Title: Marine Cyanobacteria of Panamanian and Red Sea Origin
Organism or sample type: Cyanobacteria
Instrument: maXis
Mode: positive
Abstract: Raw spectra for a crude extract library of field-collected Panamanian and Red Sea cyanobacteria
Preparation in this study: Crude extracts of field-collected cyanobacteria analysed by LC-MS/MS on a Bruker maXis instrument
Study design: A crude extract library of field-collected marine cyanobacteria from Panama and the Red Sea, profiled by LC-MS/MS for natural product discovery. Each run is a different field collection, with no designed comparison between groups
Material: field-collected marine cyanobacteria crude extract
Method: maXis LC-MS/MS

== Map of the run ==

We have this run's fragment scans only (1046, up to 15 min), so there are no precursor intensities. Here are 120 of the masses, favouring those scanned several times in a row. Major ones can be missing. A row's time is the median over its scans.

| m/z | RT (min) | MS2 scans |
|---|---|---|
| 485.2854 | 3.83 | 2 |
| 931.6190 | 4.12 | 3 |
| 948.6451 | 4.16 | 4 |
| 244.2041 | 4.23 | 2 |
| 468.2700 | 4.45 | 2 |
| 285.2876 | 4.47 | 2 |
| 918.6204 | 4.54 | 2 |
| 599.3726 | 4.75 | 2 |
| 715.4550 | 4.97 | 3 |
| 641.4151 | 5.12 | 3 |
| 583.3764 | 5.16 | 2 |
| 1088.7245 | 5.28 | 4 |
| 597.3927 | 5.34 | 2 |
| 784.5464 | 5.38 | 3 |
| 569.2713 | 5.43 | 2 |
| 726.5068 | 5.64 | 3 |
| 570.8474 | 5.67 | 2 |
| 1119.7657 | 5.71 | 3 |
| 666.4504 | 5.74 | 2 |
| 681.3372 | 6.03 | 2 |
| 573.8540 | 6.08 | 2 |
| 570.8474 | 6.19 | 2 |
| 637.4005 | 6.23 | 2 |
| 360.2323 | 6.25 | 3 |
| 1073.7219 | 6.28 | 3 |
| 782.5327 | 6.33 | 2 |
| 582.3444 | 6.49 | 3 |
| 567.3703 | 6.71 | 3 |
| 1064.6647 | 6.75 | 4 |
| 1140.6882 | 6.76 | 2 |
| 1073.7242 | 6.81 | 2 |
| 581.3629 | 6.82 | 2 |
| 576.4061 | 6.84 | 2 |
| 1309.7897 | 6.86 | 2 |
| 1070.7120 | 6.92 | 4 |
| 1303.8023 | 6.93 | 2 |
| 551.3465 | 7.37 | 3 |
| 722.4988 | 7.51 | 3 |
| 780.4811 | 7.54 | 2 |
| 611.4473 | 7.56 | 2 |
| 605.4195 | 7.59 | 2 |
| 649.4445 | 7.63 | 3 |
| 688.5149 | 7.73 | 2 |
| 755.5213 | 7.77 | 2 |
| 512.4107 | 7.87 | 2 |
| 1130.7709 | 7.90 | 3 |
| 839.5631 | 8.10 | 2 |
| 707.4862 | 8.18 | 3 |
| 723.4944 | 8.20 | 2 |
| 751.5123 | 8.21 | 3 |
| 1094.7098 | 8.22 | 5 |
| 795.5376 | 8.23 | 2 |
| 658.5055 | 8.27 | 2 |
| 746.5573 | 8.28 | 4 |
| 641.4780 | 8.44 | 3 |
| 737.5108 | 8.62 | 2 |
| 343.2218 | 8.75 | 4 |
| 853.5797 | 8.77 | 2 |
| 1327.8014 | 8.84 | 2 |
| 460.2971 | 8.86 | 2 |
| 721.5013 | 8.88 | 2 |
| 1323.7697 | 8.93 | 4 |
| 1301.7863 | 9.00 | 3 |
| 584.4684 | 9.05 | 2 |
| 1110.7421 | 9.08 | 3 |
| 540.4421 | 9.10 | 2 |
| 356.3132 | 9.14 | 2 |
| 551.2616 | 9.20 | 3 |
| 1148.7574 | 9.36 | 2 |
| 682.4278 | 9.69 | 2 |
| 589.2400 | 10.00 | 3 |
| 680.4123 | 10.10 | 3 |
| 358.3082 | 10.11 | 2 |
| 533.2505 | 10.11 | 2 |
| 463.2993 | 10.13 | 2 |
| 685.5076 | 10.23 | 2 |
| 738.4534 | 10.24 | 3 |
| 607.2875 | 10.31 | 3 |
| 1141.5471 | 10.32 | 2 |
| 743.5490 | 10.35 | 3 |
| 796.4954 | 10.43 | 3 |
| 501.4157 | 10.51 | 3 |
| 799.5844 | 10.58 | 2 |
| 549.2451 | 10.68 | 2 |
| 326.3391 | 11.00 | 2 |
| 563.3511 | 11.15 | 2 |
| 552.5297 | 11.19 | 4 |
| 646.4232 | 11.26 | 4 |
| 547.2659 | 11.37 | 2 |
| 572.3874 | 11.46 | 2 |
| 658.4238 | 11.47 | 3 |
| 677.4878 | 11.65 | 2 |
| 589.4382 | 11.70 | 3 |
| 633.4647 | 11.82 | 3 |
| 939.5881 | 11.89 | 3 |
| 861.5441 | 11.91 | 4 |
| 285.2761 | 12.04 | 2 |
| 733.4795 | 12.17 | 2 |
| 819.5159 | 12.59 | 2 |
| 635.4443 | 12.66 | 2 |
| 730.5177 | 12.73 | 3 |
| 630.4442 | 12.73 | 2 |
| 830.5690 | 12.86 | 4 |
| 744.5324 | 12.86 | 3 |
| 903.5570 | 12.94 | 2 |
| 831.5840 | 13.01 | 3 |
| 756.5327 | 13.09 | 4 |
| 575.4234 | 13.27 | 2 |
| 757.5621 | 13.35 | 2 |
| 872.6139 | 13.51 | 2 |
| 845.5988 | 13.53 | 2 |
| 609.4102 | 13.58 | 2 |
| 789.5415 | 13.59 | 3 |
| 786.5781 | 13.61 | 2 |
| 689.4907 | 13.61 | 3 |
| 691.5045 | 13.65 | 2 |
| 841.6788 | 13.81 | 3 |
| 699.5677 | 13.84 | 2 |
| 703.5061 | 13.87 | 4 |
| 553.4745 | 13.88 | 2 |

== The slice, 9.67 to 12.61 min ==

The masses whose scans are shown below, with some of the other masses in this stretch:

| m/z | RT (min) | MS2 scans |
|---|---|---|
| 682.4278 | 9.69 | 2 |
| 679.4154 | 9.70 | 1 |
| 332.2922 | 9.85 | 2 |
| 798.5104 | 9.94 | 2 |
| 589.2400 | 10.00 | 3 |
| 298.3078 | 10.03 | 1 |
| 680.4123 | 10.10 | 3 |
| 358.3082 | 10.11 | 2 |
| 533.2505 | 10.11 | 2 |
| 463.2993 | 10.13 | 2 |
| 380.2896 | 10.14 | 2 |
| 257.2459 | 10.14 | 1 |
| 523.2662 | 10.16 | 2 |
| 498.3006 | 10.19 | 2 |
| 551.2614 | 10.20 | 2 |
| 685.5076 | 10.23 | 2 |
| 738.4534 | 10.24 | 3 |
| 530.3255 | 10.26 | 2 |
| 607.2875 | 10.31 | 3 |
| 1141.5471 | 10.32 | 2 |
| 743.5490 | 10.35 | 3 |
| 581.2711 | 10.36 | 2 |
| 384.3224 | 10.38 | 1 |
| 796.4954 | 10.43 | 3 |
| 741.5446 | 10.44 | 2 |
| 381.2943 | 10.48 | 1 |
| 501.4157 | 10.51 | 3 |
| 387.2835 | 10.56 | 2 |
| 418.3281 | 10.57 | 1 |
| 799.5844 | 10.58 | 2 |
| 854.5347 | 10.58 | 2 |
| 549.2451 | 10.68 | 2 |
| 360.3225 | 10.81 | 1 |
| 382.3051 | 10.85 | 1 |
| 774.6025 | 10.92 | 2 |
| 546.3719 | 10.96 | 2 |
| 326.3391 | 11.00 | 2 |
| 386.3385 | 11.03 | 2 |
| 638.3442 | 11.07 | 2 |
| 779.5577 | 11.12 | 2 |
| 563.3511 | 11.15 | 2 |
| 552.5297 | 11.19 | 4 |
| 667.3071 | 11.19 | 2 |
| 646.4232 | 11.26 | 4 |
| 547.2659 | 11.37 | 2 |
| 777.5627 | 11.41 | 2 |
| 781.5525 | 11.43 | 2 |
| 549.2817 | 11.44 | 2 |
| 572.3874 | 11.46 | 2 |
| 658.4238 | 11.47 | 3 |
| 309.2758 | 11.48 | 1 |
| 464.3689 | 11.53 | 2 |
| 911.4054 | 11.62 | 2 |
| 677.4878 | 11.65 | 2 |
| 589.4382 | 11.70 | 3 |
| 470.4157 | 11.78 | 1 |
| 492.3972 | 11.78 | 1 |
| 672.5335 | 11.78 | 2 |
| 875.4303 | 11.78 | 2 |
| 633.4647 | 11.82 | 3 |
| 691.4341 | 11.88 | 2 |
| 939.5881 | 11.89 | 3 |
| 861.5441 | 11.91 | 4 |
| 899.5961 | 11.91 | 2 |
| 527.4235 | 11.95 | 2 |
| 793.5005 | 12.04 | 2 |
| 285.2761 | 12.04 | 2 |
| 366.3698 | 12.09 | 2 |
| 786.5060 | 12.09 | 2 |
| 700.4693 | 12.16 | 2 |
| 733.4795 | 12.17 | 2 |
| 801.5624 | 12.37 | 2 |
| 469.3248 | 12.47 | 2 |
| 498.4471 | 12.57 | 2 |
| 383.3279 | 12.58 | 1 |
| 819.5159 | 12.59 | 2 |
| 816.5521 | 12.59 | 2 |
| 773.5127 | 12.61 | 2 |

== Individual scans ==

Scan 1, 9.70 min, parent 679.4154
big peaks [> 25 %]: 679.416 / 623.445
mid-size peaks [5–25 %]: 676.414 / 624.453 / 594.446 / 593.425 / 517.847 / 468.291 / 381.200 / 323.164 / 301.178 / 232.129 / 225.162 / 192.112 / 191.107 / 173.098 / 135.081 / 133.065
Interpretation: Ion formula probably C39H60NaO8+. Another ion of the same compound would help confirm this.

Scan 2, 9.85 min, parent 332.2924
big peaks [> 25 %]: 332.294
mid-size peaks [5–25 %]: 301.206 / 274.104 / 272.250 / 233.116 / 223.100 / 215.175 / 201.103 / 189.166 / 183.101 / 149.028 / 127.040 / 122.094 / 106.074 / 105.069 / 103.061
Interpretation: Ion formula C22H38NO+; adduct and structure open. A better scan would help confirm this.

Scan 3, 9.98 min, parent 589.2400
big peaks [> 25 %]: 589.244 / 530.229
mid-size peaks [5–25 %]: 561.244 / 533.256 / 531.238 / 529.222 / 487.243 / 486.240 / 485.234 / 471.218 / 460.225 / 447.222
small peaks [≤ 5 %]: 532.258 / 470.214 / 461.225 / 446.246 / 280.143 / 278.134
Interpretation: Ion formula probably C32H38NaO9+. Confidence 0.60.
Peak assignments: 461.225 = C27H34NaO5+; 561.244 = C31H38NaO8+ (CO lost); 589.244 = C32H38NaO9+ precursor

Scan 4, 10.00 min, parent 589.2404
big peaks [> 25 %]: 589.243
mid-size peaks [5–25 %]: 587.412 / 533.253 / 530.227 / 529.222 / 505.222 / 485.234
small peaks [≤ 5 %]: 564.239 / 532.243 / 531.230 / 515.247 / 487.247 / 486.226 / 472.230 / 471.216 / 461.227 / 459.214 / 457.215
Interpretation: Ion formula probably C32H38NaO9+. Confidence 0.65.

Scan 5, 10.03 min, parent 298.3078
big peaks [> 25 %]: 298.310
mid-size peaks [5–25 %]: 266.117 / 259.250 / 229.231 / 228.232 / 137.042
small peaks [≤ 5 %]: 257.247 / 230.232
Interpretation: Tentatively amylamine-C14:0, CCCCCCCCCCCCCC(=O)NCCCCC or a related isomer (C19H39NO, [M+H]+).

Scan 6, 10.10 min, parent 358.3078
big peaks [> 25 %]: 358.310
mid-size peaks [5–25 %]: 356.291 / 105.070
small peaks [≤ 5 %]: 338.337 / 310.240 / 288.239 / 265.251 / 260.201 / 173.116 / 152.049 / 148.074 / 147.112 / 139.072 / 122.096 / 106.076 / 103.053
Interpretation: Ion formula probably C24H40NO+. Confidence 0.77.
Peak assignments: 103.053 = C8H7+; 105.070 = C8H9+; 122.096 = C8H12N+; 260.201 = C17H26NO+ (C7H14 lost); 265.251 = C18H33O+ (C6H7N lost); 358.310 = C24H40NO+ precursor

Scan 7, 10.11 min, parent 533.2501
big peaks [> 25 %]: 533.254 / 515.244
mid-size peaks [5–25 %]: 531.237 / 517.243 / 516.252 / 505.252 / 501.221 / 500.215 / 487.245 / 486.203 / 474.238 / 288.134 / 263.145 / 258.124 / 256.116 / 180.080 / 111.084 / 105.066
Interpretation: Reads as siloxane background ion. A better scan would help confirm this. Confidence 0.90.

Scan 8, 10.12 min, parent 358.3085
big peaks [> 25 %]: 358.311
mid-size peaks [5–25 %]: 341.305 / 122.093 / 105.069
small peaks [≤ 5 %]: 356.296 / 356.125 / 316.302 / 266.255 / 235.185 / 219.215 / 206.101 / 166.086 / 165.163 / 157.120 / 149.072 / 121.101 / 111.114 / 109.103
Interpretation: Ion C24H40NO+, likely [M+H]+ of C24H39NO; structure open. Confidence 0.93. Likely class: Fatty Acyls.
Peak assignments: 105.069 = C8H9+; 121.101 = C9H13+; 165.163 = C12H21+; 316.302 = C22H38N+ (C2H2O lost); 358.311 = C24H40NO+ precursor

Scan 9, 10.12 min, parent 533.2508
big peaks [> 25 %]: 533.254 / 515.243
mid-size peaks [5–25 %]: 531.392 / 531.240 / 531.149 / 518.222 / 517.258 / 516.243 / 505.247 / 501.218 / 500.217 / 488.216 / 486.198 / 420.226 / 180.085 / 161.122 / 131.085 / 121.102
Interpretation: Reads as siloxane background ion. A better scan would help confirm this. Confidence 0.92.

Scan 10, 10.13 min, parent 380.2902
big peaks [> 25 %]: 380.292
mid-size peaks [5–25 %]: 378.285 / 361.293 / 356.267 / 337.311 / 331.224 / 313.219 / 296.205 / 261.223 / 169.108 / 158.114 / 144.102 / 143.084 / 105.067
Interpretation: Elutes with scan 8, and the two masses fit one molecule, C24H39NO, as [M+H]+ there and [M+Na]+ here. So this ion is probably C24H39NNaO+.

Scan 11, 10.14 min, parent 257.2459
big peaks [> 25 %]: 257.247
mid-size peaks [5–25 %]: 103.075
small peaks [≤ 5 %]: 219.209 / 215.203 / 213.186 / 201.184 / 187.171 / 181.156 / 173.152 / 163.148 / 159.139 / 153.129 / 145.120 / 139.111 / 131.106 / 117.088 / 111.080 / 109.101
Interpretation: Ion formula probably C16H33O2+. Confidence 0.86. Likely class: Fatty Acyls.
Chance of each structure for C16H32O2 [M+H]+: Methyl pentadecanoate, CCCCCCCCCCCCCCC(=O)OC (25%); Butyl laurate, CCCCCCCCCCCC(=O)OCCCC (7%); something else (68%)
Peak assignments: 103.075 = C5H11O2+; 109.101 = C8H13+; 111.080 = C7H11O+; 131.106 = C7H15O2+; 139.111 = C9H15O+; 145.120 = C8H17O2+; 159.139 = C9H19O2+ (C7H14 lost); 173.152 = C10H21O2+ (C6H12 lost); 187.171 = C11H23O2+ (C5H10 lost); 201.184 = C12H25O2+ (C4H8 lost); 213.186 = C13H25O2+ (C3H8 lost); 257.247 = C16H33O2+ precursor

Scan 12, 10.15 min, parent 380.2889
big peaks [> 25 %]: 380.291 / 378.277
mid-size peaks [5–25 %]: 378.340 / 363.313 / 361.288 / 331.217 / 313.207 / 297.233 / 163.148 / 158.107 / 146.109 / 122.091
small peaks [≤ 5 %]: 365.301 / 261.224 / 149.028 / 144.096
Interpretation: Appears at about the same time as scan 8, and the two masses fit one molecule, C24H39NO, as [M+H]+ there and [M+Na]+ here. The ion is then C24H39NNaO+.

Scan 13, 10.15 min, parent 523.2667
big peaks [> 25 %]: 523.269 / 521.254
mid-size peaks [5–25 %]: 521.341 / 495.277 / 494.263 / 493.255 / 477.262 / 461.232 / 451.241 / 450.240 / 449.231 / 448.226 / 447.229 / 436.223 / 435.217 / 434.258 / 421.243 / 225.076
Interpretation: Ion formula probably C32H35N4O3+. A better scan would help confirm this. Confidence 0.54.
Peak assignments: 225.076 = C12H9N4O+; 421.243 = C28H29N4+; 434.258 = C30H32N3+ (C2H3NO3 lost); 435.217 = C28H27N4O+ (C4H8O2 lost); 448.226 = C31H30NO2+ (CH5N3O lost); 449.231 = C29H29N4O+ (C3H6O2 lost); 450.240 = C31H32NO2+ (CH3N3O lost); 451.241 = C30H31N2O2+ (C2H4N2O lost); 461.232 = C30H29N4O+ (C2H6O2 lost); 477.262 = C31H33N4O+ (CH2O2 lost); 493.255 = C31H33N4O2+ (CH2O lost); 495.277 = C31H35N4O2+ (CO lost); 523.269 = C32H35N4O3+ precursor

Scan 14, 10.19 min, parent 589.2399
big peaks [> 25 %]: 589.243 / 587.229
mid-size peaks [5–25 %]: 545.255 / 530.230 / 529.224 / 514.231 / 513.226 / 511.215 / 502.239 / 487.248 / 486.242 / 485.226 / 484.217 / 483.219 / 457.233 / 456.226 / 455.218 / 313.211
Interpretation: Ion formula probably C35H33N4O5+.

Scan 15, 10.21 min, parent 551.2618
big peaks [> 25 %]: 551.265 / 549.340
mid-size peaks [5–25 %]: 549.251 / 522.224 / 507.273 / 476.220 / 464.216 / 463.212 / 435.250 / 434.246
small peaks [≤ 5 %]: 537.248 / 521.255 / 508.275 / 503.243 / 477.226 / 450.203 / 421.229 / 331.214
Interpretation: Ion formula probably C30H40NaO8+. Confidence 0.57.
Peak assignments: 331.214 = C17H31O6+; 503.243 = C29H36NaO6+ (CH4O2 lost); 507.273 = C29H40NaO6+ (CO2 lost); 521.255 = C29H38NaO7+ (CH2O lost); 537.248 = C29H38NaO8+ (CH2 lost); 551.265 = C30H40NaO8+ precursor

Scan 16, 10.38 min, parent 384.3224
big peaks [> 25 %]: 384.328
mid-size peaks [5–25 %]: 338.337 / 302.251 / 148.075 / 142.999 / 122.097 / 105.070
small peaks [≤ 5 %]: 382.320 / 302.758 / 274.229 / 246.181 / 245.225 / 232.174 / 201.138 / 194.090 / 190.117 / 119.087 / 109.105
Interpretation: Tentatively the lipid FA 18:2 amide of phenethylamine (C26H41NO, [M+H]+). Confidence 0.51.
Peak assignments: 105.070 = C8H9+; 119.087 = C9H11+; 122.097 = C8H12N+; 148.075 = C9H10NO+; 245.225 = C18H29+; 302.251 = C20H32NO+ (C6H10 lost); 384.328 = C26H42NO+ precursor

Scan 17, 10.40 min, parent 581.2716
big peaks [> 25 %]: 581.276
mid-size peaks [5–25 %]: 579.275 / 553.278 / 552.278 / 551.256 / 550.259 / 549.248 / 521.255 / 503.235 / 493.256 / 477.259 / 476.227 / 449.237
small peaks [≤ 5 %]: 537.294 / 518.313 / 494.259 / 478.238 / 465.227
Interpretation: Ion formula probably C31H42NaO9+. Confidence 0.57.
Peak assignments: 449.237 = C28H33O5+; 503.235 = C29H36NaO6+ (C2H6O3 lost); 549.248 = C30H38NaO8+ (CH4O lost); 551.256 = C30H40NaO8+ (CH2O lost); 553.278 = C30H42NaO8+ (CO lost); 581.276 = C31H42NaO9+ precursor

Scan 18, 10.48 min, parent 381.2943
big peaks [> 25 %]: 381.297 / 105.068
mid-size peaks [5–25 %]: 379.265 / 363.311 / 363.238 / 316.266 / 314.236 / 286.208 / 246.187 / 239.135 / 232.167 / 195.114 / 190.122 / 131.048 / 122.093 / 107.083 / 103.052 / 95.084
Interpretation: Tentatively the lipid MG 18:0 (C21H42O4, [M+Na]+). Another ion of the same compound would help confirm this. Confidence 0.60.

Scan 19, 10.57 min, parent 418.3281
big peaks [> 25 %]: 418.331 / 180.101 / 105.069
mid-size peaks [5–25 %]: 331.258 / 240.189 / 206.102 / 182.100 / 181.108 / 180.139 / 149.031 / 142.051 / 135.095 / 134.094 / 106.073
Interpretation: Ion formula probably C26H44NO3+. Confidence 0.61.
Peak assignments: 105.069 = C8H9+; 142.051 = C6H8NO3+; 180.101 = C10H14NO2+; 180.139 = C11H18NO+; 418.331 = C26H44NO3+ precursor

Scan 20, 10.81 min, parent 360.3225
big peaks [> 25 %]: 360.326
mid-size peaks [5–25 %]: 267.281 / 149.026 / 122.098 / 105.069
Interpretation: Ion formula probably C24H42NO+. A better scan would help confirm this.

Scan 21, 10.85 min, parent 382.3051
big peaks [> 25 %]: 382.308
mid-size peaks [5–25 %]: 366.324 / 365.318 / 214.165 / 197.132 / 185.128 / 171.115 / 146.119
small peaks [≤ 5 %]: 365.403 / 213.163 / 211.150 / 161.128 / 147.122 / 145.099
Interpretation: Ion formula C24H41NNaO+; adduct and structure open. Another ion of the same compound would help confirm this.

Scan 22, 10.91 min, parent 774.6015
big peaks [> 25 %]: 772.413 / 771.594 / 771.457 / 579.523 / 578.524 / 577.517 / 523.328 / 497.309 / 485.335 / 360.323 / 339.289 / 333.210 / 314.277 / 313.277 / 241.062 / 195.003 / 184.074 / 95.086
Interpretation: Ion formula probably C43H85NO8P+. Confidence 0.58.
Peak assignments: 95.086 = C7H11+; 241.062 = C11H14O4P+; 339.289 = C21H39O3+

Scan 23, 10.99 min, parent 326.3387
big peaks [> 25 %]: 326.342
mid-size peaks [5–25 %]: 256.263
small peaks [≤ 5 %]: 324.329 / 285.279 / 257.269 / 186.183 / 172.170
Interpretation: Ion C21H44NO+, likely [M+H]+ of C21H43NO; structure open. Confidence 0.95. Likely class: Fatty Acyls.
Chance of each structure for C21H43NO [M+H]+: amylamine-C16:0, CCCCCCCCCCCCCCCC(=O)NCCCCC (16%); N-(3-methylbutyl)hexadecanamide, CCCCCCCCCCCCCCCC(=O)NCCC(C)C (10%); CCCCCCCCCCCCCCCC(=O)NCC(C)CC (in silico) (6%); something else (68%)
Peak assignments: 172.170 = C10H22NO+; 186.183 = C11H24NO+; 256.263 = C16H34NO+ (C5H10 lost); 326.342 = C21H44NO+ precursor

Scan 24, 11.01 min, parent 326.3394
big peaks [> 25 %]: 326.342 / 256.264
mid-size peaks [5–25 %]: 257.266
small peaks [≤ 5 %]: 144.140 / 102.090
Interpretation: Ion C21H44NO+, likely [M+H]+ of C21H43NO; structure open. Confidence 0.98. Likely class: Fatty Acyls.
Chance of each structure for C21H43NO [M+H]+: amylamine-C16:0, CCCCCCCCCCCCCCCC(=O)NCCCCC (16%); N-(3-methylbutyl)hexadecanamide, CCCCCCCCCCCCCCCC(=O)NCCC(C)C (10%); CCCCCCCCCCCCCCCC(=O)NCC(C)CC (in silico) (6%); something else (68%)
Peak assignments: 102.090 = C5H12NO+; 144.140 = C8H18NO+; 256.264 = C16H34NO+ (C5H10 lost)

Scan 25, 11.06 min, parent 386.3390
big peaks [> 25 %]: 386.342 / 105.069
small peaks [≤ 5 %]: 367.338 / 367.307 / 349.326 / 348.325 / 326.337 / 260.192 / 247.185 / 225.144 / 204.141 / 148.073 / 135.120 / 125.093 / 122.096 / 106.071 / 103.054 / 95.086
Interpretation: Tentatively the lipid FA 18:1 amide of phenethylamine (C26H43NO, [M+H]+). Confidence 0.61.
Peak assignments: 95.086 = C7H11+; 103.054 = C8H7+; 105.069 = C8H9+; 122.096 = C8H12N+; 204.141 = C13H18NO+; 348.325 = C23H42NO+ (C3H2 lost); 386.342 = C26H44NO+ precursor

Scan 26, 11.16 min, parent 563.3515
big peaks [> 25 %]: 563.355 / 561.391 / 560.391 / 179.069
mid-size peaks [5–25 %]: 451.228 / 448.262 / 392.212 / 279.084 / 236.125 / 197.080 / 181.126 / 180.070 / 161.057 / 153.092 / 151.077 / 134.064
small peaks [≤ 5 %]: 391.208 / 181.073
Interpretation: Ion formula probably C30H52NaO8+. Confidence 0.63.
Peak assignments: 151.077 = C9H11O2+; 153.092 = C9H13O2+; 161.057 = C8H10NaO2+; 391.208 = C20H32NaO6+; 451.228 = C22H36NaO8+; 563.355 = C30H52NaO8+ precursor

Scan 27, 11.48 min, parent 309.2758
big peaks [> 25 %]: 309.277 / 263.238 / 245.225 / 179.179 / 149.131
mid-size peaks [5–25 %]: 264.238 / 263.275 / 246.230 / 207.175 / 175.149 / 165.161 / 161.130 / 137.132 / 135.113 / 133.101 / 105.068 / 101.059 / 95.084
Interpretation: Ion formula C20H37O2+; adduct and structure open. Confidence 1.00. Likely class: Fatty Acyls.
Peak assignments: 95.084 = C7H11+; 101.059 = C5H9O2+; 105.068 = C8H9+; 133.101 = C10H13+; 137.132 = C10H17+; 149.131 = C11H17+; 179.179 = C13H23+; 207.175 = C14H23O+; 245.225 = C18H29+; 263.238 = C18H31O+ (C2H6O lost); 263.275 = C19H35+ (CH2O2 lost); 309.277 = C20H37O2+ precursor

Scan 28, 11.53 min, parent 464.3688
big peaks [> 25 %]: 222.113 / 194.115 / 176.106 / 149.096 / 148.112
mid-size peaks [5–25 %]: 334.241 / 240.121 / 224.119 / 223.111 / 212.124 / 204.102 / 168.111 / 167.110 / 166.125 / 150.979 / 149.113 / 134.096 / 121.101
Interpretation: Ion formula C28H50NO4+; adduct and structure open. Confidence 0.93. Likely class: Fatty Acyls.
Peak assignments: 121.101 = C9H13+; 134.096 = C9H12N+; 148.112 = C10H14N+; 149.096 = C10H13O+; 176.106 = C11H14NO+; 204.102 = C12H14NO2+; 222.113 = C12H16NO3+; 223.111 = C16H15O+; 240.121 = C12H18NO4+; 334.241 = C20H32NO3+

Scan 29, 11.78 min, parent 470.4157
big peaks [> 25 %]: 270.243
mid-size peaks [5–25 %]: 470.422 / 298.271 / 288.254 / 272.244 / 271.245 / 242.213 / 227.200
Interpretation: Ion C28H56NO4+, likely [M+H]+ of C28H55NO4; structure open. Confidence 0.95. Likely class: Fatty Acyls.
Chance of each structure for C28H55NO4 [M+H]+: 2-[dodecanoyl(2-hydroxyethyl)amino]ethyl dodecanoate, CCCCCCCCCCCC(=O)OCCN(CCO)C(=O)CCCCCCCCCCC (43%); 2-(2-dodecanoyloxyethylamino)ethyl dodecanoate, CCCCCCCCCCCC(=O)OCCNCCOC(=O)CCCCCCCCCCC (8%); something else (49%)
Peak assignments: 227.200 = C14H27O2+; 242.213 = C14H28NO2+; 270.243 = C16H32NO2+; 288.254 = C16H34NO3+; 298.271 = C18H36NO2+; 470.422 = C28H56NO4+ precursor

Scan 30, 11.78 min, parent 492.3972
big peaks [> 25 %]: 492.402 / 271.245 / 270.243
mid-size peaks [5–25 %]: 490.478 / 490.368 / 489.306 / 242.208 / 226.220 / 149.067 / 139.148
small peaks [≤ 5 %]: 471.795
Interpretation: Appears at about the same time as scan 29, and the two masses fit one molecule, C28H55NO4, as [M+H]+ there and [M+Na]+ here. Tentatively 2-[dodecanoyl(2-hydroxyethyl)amino]ethyl dodecanoate, CCCCCCCCCCCC(=O)OCCN(CCO)C(=O)CCCCCCCCCCC or a related isomer (C28H55NO4, [M+Na]+). Confidence 0.52.
Peak assignments: 139.148 = C10H19+; 270.243 = C16H32NO2+; 492.402 = C28H55NNaO4+ precursor

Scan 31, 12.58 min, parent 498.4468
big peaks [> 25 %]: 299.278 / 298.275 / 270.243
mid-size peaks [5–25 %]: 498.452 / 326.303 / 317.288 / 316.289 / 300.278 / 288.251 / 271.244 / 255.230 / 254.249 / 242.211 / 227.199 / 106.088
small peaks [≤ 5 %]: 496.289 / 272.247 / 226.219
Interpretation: Ion formula C30H60NO4+; adduct and structure open. Confidence 0.98. Likely class: Fatty Acyls.
Peak assignments: 106.088 = C4H12NO2+; 226.219 = C14H28NO+; 227.199 = C14H27O2+; 242.211 = C14H28NO2+; 254.249 = C16H32NO+; 255.230 = C16H31O2+; 270.243 = C16H32NO2+; 288.251 = C16H34NO3+; 298.275 = C18H36NO2+; 326.303 = C20H40NO2+; 498.452 = C30H60NO4+ precursor

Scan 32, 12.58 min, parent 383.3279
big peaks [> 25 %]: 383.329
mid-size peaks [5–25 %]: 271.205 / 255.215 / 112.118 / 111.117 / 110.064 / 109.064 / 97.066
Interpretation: Ion C27H43O+, likely [M+H]+ of C27H42O; structure open. Confidence 0.92. Likely class: Steroids and steroid derivatives.
Peak assignments: 97.066 = C6H9O+; 109.064 = C7H9O+; 111.117 = C8H15+; 271.205 = C19H27O+; 383.329 = C27H43O+ precursor

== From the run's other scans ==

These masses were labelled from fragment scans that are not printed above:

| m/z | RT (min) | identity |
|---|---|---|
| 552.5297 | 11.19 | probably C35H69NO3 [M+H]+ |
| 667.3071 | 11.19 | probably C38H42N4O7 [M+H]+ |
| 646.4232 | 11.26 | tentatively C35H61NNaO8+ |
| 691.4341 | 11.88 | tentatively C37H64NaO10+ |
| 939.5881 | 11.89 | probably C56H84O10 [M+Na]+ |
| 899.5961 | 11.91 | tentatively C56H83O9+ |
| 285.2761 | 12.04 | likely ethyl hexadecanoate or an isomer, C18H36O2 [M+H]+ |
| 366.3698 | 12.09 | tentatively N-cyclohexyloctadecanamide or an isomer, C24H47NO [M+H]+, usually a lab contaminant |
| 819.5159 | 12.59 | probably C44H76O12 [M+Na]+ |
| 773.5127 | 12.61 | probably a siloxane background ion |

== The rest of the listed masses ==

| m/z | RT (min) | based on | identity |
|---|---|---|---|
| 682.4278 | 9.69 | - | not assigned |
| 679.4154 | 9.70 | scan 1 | tentatively C39H60NaO8+ |
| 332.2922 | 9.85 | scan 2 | probably C22H38NO+ |
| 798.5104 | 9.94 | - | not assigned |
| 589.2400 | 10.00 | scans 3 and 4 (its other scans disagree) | tentatively C32H38NaO9+ |
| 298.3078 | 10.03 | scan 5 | tentatively amylamine-C14:0 or an isomer, C19H39NO [M+H]+ |
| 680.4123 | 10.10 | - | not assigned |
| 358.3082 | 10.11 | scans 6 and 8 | probably C24H39NO [M+H]+ |
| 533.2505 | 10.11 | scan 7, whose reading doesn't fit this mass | not assigned |
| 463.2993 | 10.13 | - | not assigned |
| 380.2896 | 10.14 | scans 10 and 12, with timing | probably [M+Na]+ of the molecule that gives 358.3082 (C24H39NO) |
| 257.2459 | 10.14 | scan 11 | tentatively C16H33O2+ |
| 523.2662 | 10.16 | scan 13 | tentatively C32H35N4O3+ |
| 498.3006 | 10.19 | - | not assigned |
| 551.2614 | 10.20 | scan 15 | tentatively C30H40NaO8+ |
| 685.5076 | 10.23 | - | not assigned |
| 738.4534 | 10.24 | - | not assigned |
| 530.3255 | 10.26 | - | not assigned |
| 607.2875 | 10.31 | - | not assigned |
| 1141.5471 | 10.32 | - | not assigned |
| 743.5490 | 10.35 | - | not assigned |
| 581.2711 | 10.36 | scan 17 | tentatively C31H42NaO9+ |
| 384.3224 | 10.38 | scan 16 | tentatively FA 18:2 amide of phenethylamine, C26H41NO [M+H]+ |
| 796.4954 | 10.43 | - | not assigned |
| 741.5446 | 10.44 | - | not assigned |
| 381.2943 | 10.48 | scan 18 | tentatively MG 18:0, C21H42O4 [M+Na]+ |
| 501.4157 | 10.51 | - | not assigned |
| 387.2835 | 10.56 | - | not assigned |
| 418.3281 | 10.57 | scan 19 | tentatively C26H44NO3+ |
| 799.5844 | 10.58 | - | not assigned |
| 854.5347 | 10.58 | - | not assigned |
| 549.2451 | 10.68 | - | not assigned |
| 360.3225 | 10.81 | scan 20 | tentatively C24H42NO+ |
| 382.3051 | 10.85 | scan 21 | probably C24H41NNaO+ |
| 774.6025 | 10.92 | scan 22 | tentatively C43H85NO8P+ |
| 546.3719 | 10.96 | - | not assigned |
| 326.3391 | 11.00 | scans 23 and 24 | probably C21H43NO [M+H]+ |
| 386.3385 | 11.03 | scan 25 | tentatively FA 18:1 amide of phenethylamine, C26H43NO [M+H]+ |
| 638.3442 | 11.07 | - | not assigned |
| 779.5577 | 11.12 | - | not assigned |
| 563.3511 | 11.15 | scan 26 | tentatively C30H52NaO8+ |
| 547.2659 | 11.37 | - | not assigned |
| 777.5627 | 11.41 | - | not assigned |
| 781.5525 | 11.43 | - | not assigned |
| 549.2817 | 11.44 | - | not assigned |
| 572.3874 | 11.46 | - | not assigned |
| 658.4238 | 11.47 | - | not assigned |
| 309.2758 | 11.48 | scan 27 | C20H37O2+ |
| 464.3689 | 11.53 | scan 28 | C28H50NO4+ |
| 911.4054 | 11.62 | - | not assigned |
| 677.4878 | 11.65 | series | likely a PEG-type polymer or detergent, in a series 44.026 Da apart in neutral mass |
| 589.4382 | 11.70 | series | likely a PEG-type polymer or detergent, in a series 44.026 Da apart in neutral mass |
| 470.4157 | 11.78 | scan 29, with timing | probably [M+H]+ of the molecule that gives 492.3972 (C28H55NO4), usually a lab contaminant |
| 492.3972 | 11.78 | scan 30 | tentatively 2-[dodecanoyl(2-hydroxyethyl)amino]ethyl dodecanoate or an isomer, C28H55NO4 [M+Na]+, usually a lab contaminant |
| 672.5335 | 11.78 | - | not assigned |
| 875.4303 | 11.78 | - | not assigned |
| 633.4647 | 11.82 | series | likely a PEG-type polymer or detergent, in a series 44.026 Da apart in neutral mass |
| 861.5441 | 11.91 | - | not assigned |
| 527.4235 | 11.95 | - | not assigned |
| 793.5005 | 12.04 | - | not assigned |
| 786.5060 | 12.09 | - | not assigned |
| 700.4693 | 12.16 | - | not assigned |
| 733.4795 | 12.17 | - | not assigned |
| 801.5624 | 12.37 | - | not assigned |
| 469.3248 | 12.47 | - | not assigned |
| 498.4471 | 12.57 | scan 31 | C30H60NO4+ |
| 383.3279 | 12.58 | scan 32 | probably C27H42O [M+H]+ |
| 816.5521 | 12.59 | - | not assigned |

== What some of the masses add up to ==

- At 10.11 min, 2 masses probably come from one molecule, C24H39NO: 358.3082 [M+H]+ and 380.2896 [M+Na]+.
- At 11.78 min, 2 masses probably come from one molecule, tentatively 2-[dodecanoyl(2-hydroxyethyl)amino]ethyl dodecanoate or an isomer (C28H55NO4), usually a lab contaminant: 492.3972 [M+Na]+ and 470.4157 [M+H]+.